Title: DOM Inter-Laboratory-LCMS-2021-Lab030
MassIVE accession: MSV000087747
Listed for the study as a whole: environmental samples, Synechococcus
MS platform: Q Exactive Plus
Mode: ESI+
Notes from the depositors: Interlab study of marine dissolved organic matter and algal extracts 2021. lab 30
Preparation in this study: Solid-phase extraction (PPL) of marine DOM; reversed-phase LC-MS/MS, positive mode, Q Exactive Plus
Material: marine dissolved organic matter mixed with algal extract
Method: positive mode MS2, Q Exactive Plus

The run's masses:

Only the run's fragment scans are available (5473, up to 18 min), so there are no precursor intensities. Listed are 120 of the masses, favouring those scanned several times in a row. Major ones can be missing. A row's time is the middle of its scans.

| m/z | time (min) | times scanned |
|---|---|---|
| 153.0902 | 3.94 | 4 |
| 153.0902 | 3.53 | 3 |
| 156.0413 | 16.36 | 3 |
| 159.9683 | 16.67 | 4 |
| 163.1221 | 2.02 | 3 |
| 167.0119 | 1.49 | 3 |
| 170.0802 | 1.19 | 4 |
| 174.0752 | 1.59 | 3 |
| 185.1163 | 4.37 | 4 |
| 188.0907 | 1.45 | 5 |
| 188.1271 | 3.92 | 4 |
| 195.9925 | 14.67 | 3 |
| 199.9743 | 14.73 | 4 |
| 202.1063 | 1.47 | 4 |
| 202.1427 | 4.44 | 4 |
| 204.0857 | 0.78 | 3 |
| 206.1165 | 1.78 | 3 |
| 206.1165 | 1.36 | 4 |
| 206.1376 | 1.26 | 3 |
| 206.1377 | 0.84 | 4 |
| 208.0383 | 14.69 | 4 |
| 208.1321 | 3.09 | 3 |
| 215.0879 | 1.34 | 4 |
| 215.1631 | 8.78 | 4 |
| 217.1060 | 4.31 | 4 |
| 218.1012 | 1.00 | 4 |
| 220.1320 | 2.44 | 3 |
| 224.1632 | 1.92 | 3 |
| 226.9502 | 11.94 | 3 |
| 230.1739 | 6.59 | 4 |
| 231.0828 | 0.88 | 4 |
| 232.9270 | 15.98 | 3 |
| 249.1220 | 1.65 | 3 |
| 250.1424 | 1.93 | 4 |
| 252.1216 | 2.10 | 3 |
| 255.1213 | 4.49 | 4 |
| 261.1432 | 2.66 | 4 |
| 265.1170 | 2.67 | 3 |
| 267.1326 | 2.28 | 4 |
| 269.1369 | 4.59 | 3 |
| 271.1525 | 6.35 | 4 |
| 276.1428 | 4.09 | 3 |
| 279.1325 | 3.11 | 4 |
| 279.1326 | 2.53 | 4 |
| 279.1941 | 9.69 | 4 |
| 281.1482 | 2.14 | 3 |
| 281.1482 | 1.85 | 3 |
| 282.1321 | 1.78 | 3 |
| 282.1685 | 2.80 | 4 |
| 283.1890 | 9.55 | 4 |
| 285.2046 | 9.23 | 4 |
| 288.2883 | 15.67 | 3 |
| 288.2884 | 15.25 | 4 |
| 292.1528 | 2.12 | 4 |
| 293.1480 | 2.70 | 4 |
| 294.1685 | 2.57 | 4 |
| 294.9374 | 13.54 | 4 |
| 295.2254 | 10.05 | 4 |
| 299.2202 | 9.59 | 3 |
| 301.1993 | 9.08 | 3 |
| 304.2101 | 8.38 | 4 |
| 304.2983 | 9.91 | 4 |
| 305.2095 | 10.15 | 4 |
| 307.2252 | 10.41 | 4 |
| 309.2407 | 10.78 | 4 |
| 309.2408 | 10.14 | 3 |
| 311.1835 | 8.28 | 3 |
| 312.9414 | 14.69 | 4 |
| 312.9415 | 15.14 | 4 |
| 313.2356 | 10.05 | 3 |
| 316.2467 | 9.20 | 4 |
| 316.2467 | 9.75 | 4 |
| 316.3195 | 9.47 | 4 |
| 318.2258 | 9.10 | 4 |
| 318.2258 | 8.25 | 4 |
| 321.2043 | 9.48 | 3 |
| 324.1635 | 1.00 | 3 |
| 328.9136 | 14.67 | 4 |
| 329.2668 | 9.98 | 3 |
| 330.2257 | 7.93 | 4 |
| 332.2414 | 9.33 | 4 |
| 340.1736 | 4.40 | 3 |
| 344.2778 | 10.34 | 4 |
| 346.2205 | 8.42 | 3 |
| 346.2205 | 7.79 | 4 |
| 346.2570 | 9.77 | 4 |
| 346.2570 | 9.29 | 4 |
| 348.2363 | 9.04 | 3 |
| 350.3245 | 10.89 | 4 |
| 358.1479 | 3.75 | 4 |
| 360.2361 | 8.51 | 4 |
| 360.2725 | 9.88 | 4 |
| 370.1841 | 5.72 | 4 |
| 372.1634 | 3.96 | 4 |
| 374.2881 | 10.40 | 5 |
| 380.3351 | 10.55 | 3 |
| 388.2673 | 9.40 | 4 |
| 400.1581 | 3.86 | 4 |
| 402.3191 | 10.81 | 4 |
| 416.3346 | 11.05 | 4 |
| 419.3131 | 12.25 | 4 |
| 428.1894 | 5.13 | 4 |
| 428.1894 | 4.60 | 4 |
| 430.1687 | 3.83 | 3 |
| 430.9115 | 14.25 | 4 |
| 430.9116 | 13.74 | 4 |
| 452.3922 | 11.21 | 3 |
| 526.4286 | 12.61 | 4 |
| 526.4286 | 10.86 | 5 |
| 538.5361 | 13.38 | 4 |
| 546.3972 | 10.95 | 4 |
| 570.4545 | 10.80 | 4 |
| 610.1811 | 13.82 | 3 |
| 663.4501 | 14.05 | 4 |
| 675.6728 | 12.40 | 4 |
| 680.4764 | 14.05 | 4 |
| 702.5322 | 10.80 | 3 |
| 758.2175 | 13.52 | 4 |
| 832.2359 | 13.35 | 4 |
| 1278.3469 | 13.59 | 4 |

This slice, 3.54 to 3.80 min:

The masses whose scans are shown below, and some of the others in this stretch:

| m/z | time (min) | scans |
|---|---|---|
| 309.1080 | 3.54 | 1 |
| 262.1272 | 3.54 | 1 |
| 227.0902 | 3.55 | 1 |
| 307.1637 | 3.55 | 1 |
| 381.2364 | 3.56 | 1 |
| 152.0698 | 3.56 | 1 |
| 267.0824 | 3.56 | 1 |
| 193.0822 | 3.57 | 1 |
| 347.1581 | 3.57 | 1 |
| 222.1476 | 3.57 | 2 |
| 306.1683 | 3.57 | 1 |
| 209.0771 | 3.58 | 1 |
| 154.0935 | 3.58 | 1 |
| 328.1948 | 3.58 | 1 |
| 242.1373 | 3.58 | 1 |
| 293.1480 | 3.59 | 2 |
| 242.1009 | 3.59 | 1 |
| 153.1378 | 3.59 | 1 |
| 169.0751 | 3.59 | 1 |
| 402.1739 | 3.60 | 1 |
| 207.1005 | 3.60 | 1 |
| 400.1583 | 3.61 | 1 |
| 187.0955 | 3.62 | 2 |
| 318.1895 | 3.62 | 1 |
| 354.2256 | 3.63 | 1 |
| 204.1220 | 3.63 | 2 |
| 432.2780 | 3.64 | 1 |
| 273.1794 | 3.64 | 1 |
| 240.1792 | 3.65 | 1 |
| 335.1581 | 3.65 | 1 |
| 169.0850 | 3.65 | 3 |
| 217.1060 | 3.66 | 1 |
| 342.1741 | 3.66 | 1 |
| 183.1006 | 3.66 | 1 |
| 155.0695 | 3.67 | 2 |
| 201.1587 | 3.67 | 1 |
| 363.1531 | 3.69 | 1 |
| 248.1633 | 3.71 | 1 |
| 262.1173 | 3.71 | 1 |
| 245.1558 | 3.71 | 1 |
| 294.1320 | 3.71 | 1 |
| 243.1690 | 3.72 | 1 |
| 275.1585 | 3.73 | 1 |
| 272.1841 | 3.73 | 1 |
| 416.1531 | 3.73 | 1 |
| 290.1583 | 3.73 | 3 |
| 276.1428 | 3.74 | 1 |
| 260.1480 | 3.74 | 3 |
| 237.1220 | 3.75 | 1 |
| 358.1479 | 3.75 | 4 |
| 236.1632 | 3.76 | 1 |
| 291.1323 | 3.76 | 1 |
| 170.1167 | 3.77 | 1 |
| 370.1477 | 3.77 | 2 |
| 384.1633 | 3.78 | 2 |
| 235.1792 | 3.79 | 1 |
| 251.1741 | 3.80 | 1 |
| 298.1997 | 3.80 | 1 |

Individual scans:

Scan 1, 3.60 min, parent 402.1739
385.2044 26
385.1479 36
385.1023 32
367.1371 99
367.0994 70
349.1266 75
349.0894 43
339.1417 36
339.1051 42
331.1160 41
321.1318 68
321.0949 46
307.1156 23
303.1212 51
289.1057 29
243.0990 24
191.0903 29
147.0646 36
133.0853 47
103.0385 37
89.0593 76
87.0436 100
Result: Likely formula C18H24O9 ([M+NH4]+, ion C18H28NO9+).
Peak formulas, by exact mass: 87.0436 = C4H7O2+; 89.0593 = C4H9O2+; 103.0385 = C4H7O3+; 133.0853 = C6H13O3+; 147.0646 = C6H11O4+; 191.0903 = C8H15O5+; 289.1057 = C16H17O5+; 303.1212 = C17H19O5+; 307.1156 = C16H19O6+; 321.0949 = C16H17O7+; 321.1318 = C17H21O6+; 331.1160 = C18H19O6+; 339.1051 = C16H19O8+; 339.1417 = C17H23O7+ loss of CH5NO2; 349.1266 = C18H21O7+ loss of 2 H2O + NH3; 367.1371 = C18H23O8+ loss of H2O + NH3; 385.1479 = C18H25O9+ loss of NH3

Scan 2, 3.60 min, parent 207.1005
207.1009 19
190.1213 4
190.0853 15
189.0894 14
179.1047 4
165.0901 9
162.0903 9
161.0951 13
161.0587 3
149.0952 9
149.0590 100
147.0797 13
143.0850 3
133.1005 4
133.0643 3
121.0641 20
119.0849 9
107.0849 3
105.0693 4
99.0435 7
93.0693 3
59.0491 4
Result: Ion formula C12H15O3+; adduct and structure open.
Peak formulas, by exact mass: 59.0491 = C3H7O+; 99.0435 = C5H7O2+; 105.0693 = C8H9+; 119.0849 = C9H11+ loss of C3H4O3; 121.0641 = C8H9O+ loss of C4H6O2; 133.1005 = C10H13+ loss of C2H2O3; 147.0797 = C10H11O+ loss of C2H4O2; 149.0590 = C9H9O2+ loss of C3H6O; 149.0952 = C10H13O+ loss of C2H2O2; 161.0951 = C11H13O+ loss of CH2O2; 165.0901 = C10H13O2+ loss of C2H2O; 189.0894 = C12H13O2+ loss of H2O; 207.1009 = precursor

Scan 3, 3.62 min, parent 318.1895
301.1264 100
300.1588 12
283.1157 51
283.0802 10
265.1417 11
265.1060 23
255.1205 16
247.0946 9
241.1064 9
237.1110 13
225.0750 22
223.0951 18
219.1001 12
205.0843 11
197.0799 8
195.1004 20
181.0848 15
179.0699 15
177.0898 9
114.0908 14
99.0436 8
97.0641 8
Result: Ion formula probably C15H28NO6+. This ion alone may not settle the call.

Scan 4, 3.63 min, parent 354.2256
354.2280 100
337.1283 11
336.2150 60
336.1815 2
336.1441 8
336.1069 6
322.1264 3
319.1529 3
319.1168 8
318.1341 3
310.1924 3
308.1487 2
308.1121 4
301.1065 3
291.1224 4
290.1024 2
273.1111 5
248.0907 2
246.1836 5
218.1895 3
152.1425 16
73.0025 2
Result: Losses from the precursor: H2O to 336.2150. Candidate ion formulas, none certain: C19H32NO5+ 0.83. The first would be C19H31NO5 as [M+H]+. Under C19H32NO5+: fragments: 336.2150 C19H30NO4+, 246.1836 C16H24NO+, 218.1895 C15H24N+, 152.1425 C10H18N+. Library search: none.

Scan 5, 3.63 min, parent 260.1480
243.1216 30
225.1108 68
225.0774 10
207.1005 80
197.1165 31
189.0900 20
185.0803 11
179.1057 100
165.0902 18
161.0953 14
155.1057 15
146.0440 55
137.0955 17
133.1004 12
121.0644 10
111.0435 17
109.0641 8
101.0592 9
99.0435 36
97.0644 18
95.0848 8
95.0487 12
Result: Ion formula C12H22NO5+; adduct and structure open.
Peak formulas, by exact mass: 95.0487 = C6H7O+; 95.0848 = C7H11+; 97.0644 = C6H9O+; 99.0435 = C5H7O2+; 101.0592 = C5H9O2+; 109.0641 = C7H9O+; 111.0435 = C6H7O2+; 121.0644 = C8H9O+; 133.1004 = C10H13+; 137.0955 = C9H13O+; 155.1057 = C9H15O2+; 161.0953 = C11H13O+; 165.0902 = C10H13O2+; 179.1057 = C11H15O2+; 185.0803 = C9H13O4+ loss of C3H9NO; 189.0900 = C12H13O2+; 197.1165 = C11H17O3+ loss of CH5NO2; 207.1005 = C12H15O3+ loss of 2 H2O + NH3; 225.1108 = C12H17O4+ loss of H2O + NH3; 243.1216 = C12H19O5+ loss of NH3

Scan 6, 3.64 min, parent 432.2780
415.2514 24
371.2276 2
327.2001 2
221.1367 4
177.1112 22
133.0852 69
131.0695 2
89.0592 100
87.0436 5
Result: [M+NH4]+ of C18H38O10, probably Nonaethylene glycol, OCCOCCOCCOCCOCCOCCOCCOCCOCCO.
Possible structures for C18H38O10 [M+NH4]+ (probability): 88% Nonaethylene glycol, OCCOCCOCCOCCOCCOCCOCCOCCOCCO; 12% none of these
Peak formulas, by exact mass: 87.0436 = C4H7O2+; 89.0592 = C4H9O2+ (*CCOCCO); 133.0852 = C6H13O3+ (*CCOCCOCCO); 177.1112 = C8H17O4+ (*CCOCCOCCOCCO); 221.1367 = C10H21O5+ (*CCOCCOCCOCCOCCO); 415.2514 = C18H39O10+ loss of NH3

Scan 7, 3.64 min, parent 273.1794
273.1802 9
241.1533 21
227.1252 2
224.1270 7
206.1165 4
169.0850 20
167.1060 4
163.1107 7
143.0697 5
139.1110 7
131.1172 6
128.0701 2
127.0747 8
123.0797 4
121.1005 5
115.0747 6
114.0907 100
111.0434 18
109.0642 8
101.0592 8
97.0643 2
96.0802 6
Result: Likely formula C13H24N2O4 ([M+H]+, ion C13H25N2O4+).
Peak formulas, by exact mass: 96.0802 = C6H10N+; 101.0592 = C5H9O2+; 109.0642 = C7H9O+; 111.0434 = C6H7O2+; 114.0907 = C6H12NO+; 115.0747 = C6H11O2+; 121.1005 = C9H13+; 127.0747 = C7H11O2+; 131.1172 = C6H15N2O+; 139.1110 = C9H15O+; 143.0697 = C7H11O3+; 163.1107 = C11H15O+; 167.1060 = C10H15O2+; 169.0850 = C9H13O3+; 224.1270 = C12H18NO3+; 241.1533 = C12H21N2O3+ loss of CH4O; 273.1802 = precursor

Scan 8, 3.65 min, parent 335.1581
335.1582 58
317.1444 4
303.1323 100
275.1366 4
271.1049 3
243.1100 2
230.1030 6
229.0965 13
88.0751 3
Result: Ion formula C17H23N2O5+; adduct and structure open.
Peak formulas, by exact mass: 229.0965 = C13H13N2O2+; 303.1323 = C16H19N2O4+ loss of CH4O; 335.1582 = precursor

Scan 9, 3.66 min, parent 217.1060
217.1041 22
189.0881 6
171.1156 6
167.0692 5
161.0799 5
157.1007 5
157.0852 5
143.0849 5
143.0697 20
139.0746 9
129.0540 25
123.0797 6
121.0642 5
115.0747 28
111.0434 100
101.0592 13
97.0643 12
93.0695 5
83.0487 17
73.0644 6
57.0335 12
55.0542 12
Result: Ion formula C10H17O5+; adduct and structure open.
Peak formulas, by exact mass: 55.0542 = C4H7+; 57.0335 = C3H5O+; 73.0644 = C4H9O+; 83.0487 = C5H7O+; 93.0695 = C7H9+; 97.0643 = C6H9O+; 101.0592 = C5H9O2+; 111.0434 = C6H7O2+; 115.0747 = C6H11O2+; 121.0642 = C8H9O+; 123.0797 = C8H11O+ loss of C2H6O4; 129.0540 = C6H9O3+ loss of C4H8O2; 139.0746 = C8H11O2+ loss of C2H6O3; 143.0697 = C7H11O3+ loss of C3H6O2; 157.0852 = C8H13O3+ loss of C2H4O2; 161.0799 = C7H13O4+ loss of C3H4O; 167.0692 = C9H11O3+; 217.1041 = precursor

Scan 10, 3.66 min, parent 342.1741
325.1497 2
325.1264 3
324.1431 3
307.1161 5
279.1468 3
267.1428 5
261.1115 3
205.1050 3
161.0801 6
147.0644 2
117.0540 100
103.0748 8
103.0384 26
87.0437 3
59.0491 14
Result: [M+NH4]+ of C13H24O9; best candidate, uncertain: COC(=O)COCCOCCOCCOCCOCC(=O)O. Class: Carboxylic acids and derivatives.
Possible structures for C13H24O9 [M+NH4]+ (probability): 59% COC(=O)COCCOCCOCCOCCOCC(=O)O; 41% none of these
Peak formulas, by exact mass: 59.0491 = C3H7O+; 103.0384 = C4H7O3+; 103.0748 = C5H11O2+; 117.0540 = C5H9O3+; 161.0801 = C7H13O4+; 267.1428 = C11H23O7+ loss of C2H5NO2

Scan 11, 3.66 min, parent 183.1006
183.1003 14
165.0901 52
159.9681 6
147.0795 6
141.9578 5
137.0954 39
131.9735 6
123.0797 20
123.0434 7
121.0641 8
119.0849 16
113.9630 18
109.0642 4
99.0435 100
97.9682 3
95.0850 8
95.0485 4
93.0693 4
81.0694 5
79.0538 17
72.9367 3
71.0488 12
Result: Ion formula C10H15O3+; adduct and structure open.
Peak formulas, by exact mass: 71.0488 = C4H7O+; 79.0538 = C6H7+; 81.0694 = C6H9+; 95.0485 = C6H7O+ loss of C4H8O2; 95.0850 = C7H11+ loss of C3H4O3; 99.0435 = C5H7O2+ loss of C5H8O; 109.0642 = C7H9O+ loss of C3H6O2; 119.0849 = C9H11+ loss of CH2O2 + H2O; 121.0641 = C8H9O+ loss of C2H6O2; 123.0434 = C7H7O2+ loss of C3H8O; 123.0797 = C8H11O+ loss of C2H4O2; 137.0954 = C9H13O+ loss of CH2O2; 147.0795 = C10H11O+ loss of 2 H2O; 165.0901 = C10H13O2+ loss of H2O; 183.1003 = precursor

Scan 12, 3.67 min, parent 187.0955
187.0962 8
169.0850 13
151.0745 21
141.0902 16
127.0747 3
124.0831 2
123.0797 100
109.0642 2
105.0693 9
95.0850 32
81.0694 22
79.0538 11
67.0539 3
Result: Ion formula C9H15O4+; adduct and structure open.
Peak formulas, by exact mass: 79.0538 = C6H7+; 81.0694 = C6H9+; 95.0850 = C7H11+ loss of C2H4O4; 105.0693 = C8H9+; 123.0797 = C8H11O+ loss of CH2O2 + H2O; 141.0902 = C8H13O2+ loss of CH2O2; 151.0745 = C9H11O2+ loss of 2 H2O; 169.0850 = C9H13O3+ loss of H2O; 187.0962 = precursor

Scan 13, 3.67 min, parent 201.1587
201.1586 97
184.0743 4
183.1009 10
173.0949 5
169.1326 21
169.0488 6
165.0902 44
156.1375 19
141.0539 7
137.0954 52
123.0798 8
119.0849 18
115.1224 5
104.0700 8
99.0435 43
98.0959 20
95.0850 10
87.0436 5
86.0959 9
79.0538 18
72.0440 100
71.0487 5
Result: Ion formula probably C10H21N2O2+.
Peak formulas, by exact mass: 71.0487 = C4H7O+; 72.0440 = C3H6NO+; 79.0538 = C6H7+; 86.0959 = C5H12N+; 87.0436 = C4H7O2+; 95.0850 = C7H11+; 98.0959 = C6H12N+; 99.0435 = C5H7O2+; 104.0700 = C4H10NO2+ loss of C6H11N; 115.1224 = C6H15N2+ loss of C4H6O2; 119.0849 = C9H11+; 123.0798 = C8H11O+; 137.0954 = C9H13O+; 156.1375 = C9H18NO+ loss of CH3NO; 169.1326 = C9H17N2O+ loss of CH4O; 201.1586 = precursor

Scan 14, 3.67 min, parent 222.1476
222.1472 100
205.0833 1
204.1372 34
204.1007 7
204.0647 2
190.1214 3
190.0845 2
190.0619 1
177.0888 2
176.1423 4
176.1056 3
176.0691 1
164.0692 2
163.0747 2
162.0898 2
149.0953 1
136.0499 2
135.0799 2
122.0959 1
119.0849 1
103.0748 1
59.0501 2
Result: Ion formula C13H20NO2+; adduct and structure open.
Peak formulas, by exact mass: 103.0748 = C5H11O2+; 119.0849 = C9H11+; 135.0799 = C9H11O+ loss of C4H9NO; 149.0953 = C10H13O+ loss of C3H7NO; 162.0898 = C10H12NO+ loss of C3H8O; 163.0747 = C10H11O2+ loss of C3H9N; 164.0692 = C9H10NO2+ loss of C4H10; 176.1056 = C11H14NO+ loss of C2H6O; 176.1423 = C12H18N+ loss of CH2O2; 190.1214 = C12H16NO+ loss of CH4O; 204.1372 = C13H18NO+ loss of H2O; 222.1472 = precursor

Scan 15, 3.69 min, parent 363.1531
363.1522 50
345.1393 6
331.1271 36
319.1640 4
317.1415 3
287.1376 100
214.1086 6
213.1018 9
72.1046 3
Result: Likely formula C18H22N2O6 ([M+H]+, ion C18H23N2O6+).
Peak formulas, by exact mass: 213.1018 = C13H13N2O+; 287.1376 = C16H19N2O3+ loss of C2H4O3; 331.1271 = C17H19N2O5+ loss of CH4O; 363.1522 = precursor

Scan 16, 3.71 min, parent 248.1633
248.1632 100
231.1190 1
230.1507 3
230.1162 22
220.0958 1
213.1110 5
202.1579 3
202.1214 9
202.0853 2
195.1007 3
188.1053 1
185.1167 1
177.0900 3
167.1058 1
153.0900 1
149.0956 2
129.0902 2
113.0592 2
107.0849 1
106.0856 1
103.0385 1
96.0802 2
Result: Ion formula probably C15H22NO2+.

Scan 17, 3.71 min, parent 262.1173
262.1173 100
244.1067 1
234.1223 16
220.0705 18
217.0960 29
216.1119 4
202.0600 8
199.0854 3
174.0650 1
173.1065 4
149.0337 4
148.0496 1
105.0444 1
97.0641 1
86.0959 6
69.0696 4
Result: [M+H]+, C13H15N3O3, c1(C2=NC(C)(C(C)C)C(=O)N2)ncccc1C(=O)O, Imazapyr [level 2].
Peak formulas, by exact mass: 69.0696 = C5H9+; 86.0959 = C5H12N+; 97.0641 = C6H9O+; 105.0444 = C6H5N2+; 148.0496 = C7H6N3O+; 149.0337 = C7H5N2O2+; 173.1065 = C11H13N2+ loss of C2H3NO3; 174.0650 = C9H8N3O+ loss of C4H8O2; 199.0854 = C12H11N2O+ loss of CH5NO2; 202.0600 = C10H8N3O2+ loss of C3H8O; 216.1119 = C12H14N3O+ loss of CH2O2; 217.0960 = C12H13N2O2+ loss of CH3NO; 220.0705 = C10H10N3O3+ loss of C3H6; 234.1223 = C12H16N3O2+ loss of CO; 244.1067 = C13H14N3O2+ loss of H2O; 262.1173 = precursor

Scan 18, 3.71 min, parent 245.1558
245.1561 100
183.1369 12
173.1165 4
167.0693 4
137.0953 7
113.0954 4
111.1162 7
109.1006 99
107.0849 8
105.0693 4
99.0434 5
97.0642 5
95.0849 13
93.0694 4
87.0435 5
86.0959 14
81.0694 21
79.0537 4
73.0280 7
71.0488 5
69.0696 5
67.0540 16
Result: Fragments with one fitting formula: 111.1162 C8H15+, 109.1006 C8H13+, 99.0434 C5H7O2+, 97.0642 C6H9O+, 95.0849 C7H11+, 81.0694 C6H9+, 73.0280 C3H5O2+, 69.0696 C5H9+, 67.0540 C5H7+. No formula scored well. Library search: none.

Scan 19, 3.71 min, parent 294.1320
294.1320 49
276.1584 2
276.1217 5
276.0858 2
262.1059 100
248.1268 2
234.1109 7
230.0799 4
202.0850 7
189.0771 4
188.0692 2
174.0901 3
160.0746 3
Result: Likely formula C15H19NO5 ([M+H]+, ion C15H20NO5+).
Peak formulas, by exact mass: 202.0850 = C12H12NO2+ loss of C3H8O3; 230.0799 = C13H12NO3+; 234.1109 = C13H16NO3+ loss of C2H4O2; 262.1059 = C14H16NO4+ loss of CH4O; 276.1217 = C15H18NO4+ loss of H2O; 294.1320 = precursor

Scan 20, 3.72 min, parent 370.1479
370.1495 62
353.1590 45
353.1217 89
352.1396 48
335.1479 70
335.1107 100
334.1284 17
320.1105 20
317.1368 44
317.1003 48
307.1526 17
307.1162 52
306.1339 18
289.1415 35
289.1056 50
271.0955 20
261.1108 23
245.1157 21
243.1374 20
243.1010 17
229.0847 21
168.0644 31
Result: Ion formula C17H24NO8+; adduct and structure open.
Peak formulas, by exact mass: 168.0644 = C8H10NO3+; 229.0847 = C14H13O3+; 243.1010 = C15H15O3+; 243.1374 = C16H19O2+; 245.1157 = C15H17O3+; 261.1108 = C15H17O4+; 271.0955 = C16H15O4+; 289.1056 = C16H17O5+; 307.1162 = C16H19O6+ loss of CH5NO2; 317.1003 = C17H17O6+ loss of 2 H2O + NH3; 320.1105 = C16H18NO6+; 335.1107 = C17H19O7+ loss of H2O + NH3; 353.1217 = C17H21O8+ loss of NH3; 370.1495 = precursor

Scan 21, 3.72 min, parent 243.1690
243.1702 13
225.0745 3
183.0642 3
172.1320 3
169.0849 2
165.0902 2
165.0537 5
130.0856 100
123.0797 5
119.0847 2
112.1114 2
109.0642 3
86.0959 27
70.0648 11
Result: Likely formula C12H22N2O3 ([M+H]+, ion C12H23N2O3+). Class: Carboxylic acids and derivatives.
Peak formulas, by exact mass: 70.0648 = C4H8N+; 86.0959 = C5H12N+; 123.0797 = C8H11O+; 130.0856 = C6H12NO2+; 243.1702 = precursor

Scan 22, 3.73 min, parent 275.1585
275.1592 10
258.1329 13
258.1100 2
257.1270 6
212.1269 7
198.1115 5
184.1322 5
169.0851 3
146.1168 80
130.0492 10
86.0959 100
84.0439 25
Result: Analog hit: gamma-Glutamylleucine | CC(C)CC(NC(=O)CCC(N)C(=O)O)C(=O)O | [M+H]+ | delta +14.0157 | +CH2. Ion C12H23N2O5+, neutral C12H22N2O5. Likely change: one more CH2 (methylated form or homolog).
Peak formulas, by exact mass: 84.0439 = C4H6NO+; 86.0959 = C5H12N+; 130.0492 = C5H8NO3+; 146.1168 = C7H16NO2+; 169.0851 = C9H13O3+; 184.1322 = C10H18NO2+ loss of C2H5NO3; 198.1115 = C10H16NO3+ loss of C2H7NO2; 212.1269 = C11H18NO3+ loss of CH5NO2; 258.1329 = C12H20NO5+ loss of NH3; 275.1592 = precursor

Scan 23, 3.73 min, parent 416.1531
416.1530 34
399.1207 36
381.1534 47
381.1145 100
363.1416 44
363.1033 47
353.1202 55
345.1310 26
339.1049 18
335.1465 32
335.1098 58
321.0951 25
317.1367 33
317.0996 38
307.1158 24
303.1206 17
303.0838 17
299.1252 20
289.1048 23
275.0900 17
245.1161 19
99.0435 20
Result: Likely formula C18H22O10 ([M+NH4]+, ion C18H26NO10+).
Peak formulas, by exact mass: 99.0435 = C5H7O2+; 245.1161 = C15H17O3+; 275.0900 = C15H15O5+; 289.1048 = C16H17O5+; 303.0838 = C16H15O6+; 303.1206 = C17H19O5+; 307.1158 = C16H19O6+; 317.0996 = C17H17O6+; 321.0951 = C16H17O7+; 335.1098 = C17H19O7+; 339.1049 = C16H19O8+ loss of C2H7NO2; 353.1202 = C17H21O8+ loss of CH5NO2; 416.1530 = precursor

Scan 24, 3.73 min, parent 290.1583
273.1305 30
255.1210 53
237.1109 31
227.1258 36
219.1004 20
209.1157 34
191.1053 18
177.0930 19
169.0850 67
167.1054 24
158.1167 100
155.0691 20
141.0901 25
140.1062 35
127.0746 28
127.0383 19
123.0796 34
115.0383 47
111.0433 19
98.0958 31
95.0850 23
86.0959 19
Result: Ion formula C13H24NO6+; adduct and structure open.
Peak formulas, by exact mass: 95.0850 = C7H11+; 111.0433 = C6H7O2+; 115.0383 = C5H7O3+; 123.0796 = C8H11O+; 127.0383 = C6H7O3+; 127.0746 = C7H11O2+; 141.0901 = C8H13O2+; 155.0691 = C8H11O3+; 158.1167 = C8H16NO2+; 167.1054 = C10H15O2+; 169.0850 = C9H13O3+; 191.1053 = C12H15O2+; 209.1157 = C12H17O3+; 219.1004 = C13H15O3+; 227.1258 = C12H19O4+ loss of CH5NO2; 237.1109 = C13H17O4+ loss of 2 H2O + NH3; 255.1210 = C13H19O5+ loss of H2O + NH3

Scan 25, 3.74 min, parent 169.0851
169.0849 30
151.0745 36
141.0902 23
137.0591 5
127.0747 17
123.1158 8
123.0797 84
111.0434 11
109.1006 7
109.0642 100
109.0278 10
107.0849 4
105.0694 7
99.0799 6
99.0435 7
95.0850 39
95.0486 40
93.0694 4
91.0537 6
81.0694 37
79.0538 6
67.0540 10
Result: Ion formula C9H13O3+; adduct and structure open.
Peak formulas, by exact mass: 67.0540 = C5H7+; 79.0538 = C6H7+ loss of C3H6O3; 81.0694 = C6H9+ loss of C3H4O3; 91.0537 = C7H7+ loss of C2H6O3; 95.0486 = C6H7O+ loss of C3H6O2; 95.0850 = C7H11+ loss of C2H2O3; 99.0435 = C5H7O2+ loss of C4H6O; 99.0799 = C6H11O+ loss of C3H2O2; 105.0694 = C8H9+ loss of CH2O2 + H2O; 107.0849 = C8H11+ loss of CH2O3; 109.0278 = C6H5O2+ loss of C3H8O; 109.0642 = C7H9O+ loss of C2H4O2; 111.0434 = C6H7O2+ loss of C3H6O; 123.0797 = C8H11O+ loss of CH2O2; 127.0747 = C7H11O2+ loss of C2H2O; 137.0591 = C8H9O2+ loss of CH4O; 141.0902 = C8H13O2+ loss of CO; 151.0745 = C9H11O2+ loss of H2O; 169.0849 = precursor

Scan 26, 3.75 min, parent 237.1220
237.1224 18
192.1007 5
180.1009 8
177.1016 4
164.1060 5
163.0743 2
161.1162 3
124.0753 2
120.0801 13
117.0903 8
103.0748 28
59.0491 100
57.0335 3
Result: Tentatively methyl (2S)-2-[(2-aminoacetyl)amino]-3-phenylpropanoate, COC(=O)C(Cc1ccccc1)NC(=O)CN or a related isomer (C12H16N2O3, [M+H]+). Class: Carboxylic acids and derivatives.
Peak formulas, by exact mass: 59.0491 = C3H7O+; 103.0748 = C5H11O2+; 117.0903 = C6H13O2+; 120.0801 = C8H10N+; 164.1060 = C10H14NO+ loss of C2H3NO2; 177.1016 = C10H13N2O+ loss of C2H4O2; 180.1009 = C10H14NO2+ loss of C2H3NO; 192.1007 = C11H14NO2+ loss of CH3NO; 237.1224 = precursor

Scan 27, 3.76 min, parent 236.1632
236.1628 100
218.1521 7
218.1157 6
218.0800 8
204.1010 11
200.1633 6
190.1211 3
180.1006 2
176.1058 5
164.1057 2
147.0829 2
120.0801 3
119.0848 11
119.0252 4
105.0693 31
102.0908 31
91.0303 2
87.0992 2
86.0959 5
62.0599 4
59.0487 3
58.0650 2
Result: Ion formula C14H22NO2+; adduct and structure open.
Peak formulas, by exact mass: 58.0650 = C3H8N+; 59.0487 = C3H7O+; 62.0599 = C2H8NO+; 86.0959 = C5H12N+; 102.0908 = C5H12NO+; 105.0693 = C8H9+; 119.0848 = C9H11+; 120.0801 = C8H10N+; 164.1057 = C10H14NO+ loss of C4H8O; 176.1058 = C11H14NO+ loss of C3H8O; 180.1006 = C10H14NO2+ loss of C4H8; 190.1211 = C12H16NO+ loss of C2H6O; 218.1521 = C14H20NO+ loss of H2O; 236.1628 = precursor

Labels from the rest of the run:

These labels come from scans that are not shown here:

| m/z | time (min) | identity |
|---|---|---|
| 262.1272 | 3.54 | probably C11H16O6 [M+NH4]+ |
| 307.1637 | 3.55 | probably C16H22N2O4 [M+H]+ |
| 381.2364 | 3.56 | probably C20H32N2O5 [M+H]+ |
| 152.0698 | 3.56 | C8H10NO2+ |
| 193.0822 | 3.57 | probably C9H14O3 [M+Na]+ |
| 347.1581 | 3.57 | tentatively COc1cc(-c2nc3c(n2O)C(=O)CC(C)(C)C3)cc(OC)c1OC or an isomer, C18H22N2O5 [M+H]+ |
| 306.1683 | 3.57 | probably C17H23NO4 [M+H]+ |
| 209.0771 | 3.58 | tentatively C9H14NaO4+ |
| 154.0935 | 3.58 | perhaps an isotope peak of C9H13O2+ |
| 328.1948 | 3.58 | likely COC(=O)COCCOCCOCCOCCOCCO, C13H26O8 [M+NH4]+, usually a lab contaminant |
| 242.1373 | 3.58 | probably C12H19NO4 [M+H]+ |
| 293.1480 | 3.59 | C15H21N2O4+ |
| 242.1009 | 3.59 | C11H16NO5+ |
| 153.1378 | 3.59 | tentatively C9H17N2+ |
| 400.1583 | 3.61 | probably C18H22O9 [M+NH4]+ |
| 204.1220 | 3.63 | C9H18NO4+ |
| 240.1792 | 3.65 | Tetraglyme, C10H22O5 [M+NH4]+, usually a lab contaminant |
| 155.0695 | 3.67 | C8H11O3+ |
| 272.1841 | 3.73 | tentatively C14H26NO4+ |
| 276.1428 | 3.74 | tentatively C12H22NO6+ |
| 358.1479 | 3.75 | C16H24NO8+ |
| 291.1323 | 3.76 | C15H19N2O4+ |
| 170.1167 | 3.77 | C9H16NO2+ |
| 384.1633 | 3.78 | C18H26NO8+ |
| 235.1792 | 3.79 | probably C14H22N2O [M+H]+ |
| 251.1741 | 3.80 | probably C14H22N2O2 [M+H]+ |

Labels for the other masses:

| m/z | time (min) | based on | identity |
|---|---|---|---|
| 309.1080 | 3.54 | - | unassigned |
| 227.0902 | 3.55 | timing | probably [M+H-H2O]+ of the molecule that gives 262.1272 (C11H16O6) |
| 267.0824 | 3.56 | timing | probably [M+Na]+ of the molecule that gives 262.1272 (C11H16O6) |
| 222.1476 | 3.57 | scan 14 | C13H20NO2+ |
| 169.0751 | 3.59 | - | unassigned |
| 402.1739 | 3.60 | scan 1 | probably C18H24O9 [M+NH4]+ |
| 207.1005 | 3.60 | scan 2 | C12H15O3+ |
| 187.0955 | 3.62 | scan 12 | C9H15O4+ |
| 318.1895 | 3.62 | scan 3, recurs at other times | tentatively C15H28NO6+ (perhaps background, or a peak's tail) |
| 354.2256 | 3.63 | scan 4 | unassigned |
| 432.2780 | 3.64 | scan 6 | likely Nonaethylene glycol, C18H38O10 [M+NH4]+, usually a lab contaminant |
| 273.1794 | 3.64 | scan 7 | probably C13H24N2O4 [M+H]+ |
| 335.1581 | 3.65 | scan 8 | C17H23N2O5+ |
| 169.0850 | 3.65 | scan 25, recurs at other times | C9H13O3+ (perhaps background, or a peak's tail) |
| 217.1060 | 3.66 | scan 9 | C10H17O5+ |
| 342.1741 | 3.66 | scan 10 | tentatively COC(=O)COCCOCCOCCOCCOCC(=O)O, C13H24O9 [M+NH4]+, usually a lab contaminant |
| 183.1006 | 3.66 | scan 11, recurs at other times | C10H15O3+ (perhaps background, or a peak's tail) |
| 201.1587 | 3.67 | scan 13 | tentatively C10H21N2O2+ |
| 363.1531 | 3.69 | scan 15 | probably C18H22N2O6 [M+H]+ |
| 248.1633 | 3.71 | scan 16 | tentatively C15H22NO2+ |
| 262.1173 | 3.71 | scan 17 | putatively Imazapyr, C13H15N3O3 [M+H]+ |
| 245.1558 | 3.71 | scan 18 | unassigned |
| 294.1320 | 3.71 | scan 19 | probably C15H19NO5 [M+H]+ |
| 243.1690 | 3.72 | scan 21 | probably C12H22N2O3 [M+H]+ |
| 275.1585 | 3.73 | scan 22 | probably C12H22N2O5 [M+H]+ |
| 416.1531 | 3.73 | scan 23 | probably C18H22O10 [M+NH4]+ |
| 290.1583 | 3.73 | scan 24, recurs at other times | C13H24NO6+ (perhaps background, or a peak's tail) |
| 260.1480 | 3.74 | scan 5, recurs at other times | C12H22NO5+ (perhaps background, or a peak's tail) |
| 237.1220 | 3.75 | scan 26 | tentatively methyl (2S)-2-[(2-aminoacetyl)amino]-3-phenylpropanoate or an isomer, C12H16N2O3 [M+H]+ |
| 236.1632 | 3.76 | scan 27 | C14H22NO2+ |
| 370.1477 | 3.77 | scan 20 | C17H24NO8+ |
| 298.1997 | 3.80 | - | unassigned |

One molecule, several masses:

- At 3.54 min, 3 masses probably come from one molecule, C11H16O6: 262.1272 [M+NH4]+, 267.0824 [M+Na]+ and 227.0902 [M+H-H2O]+.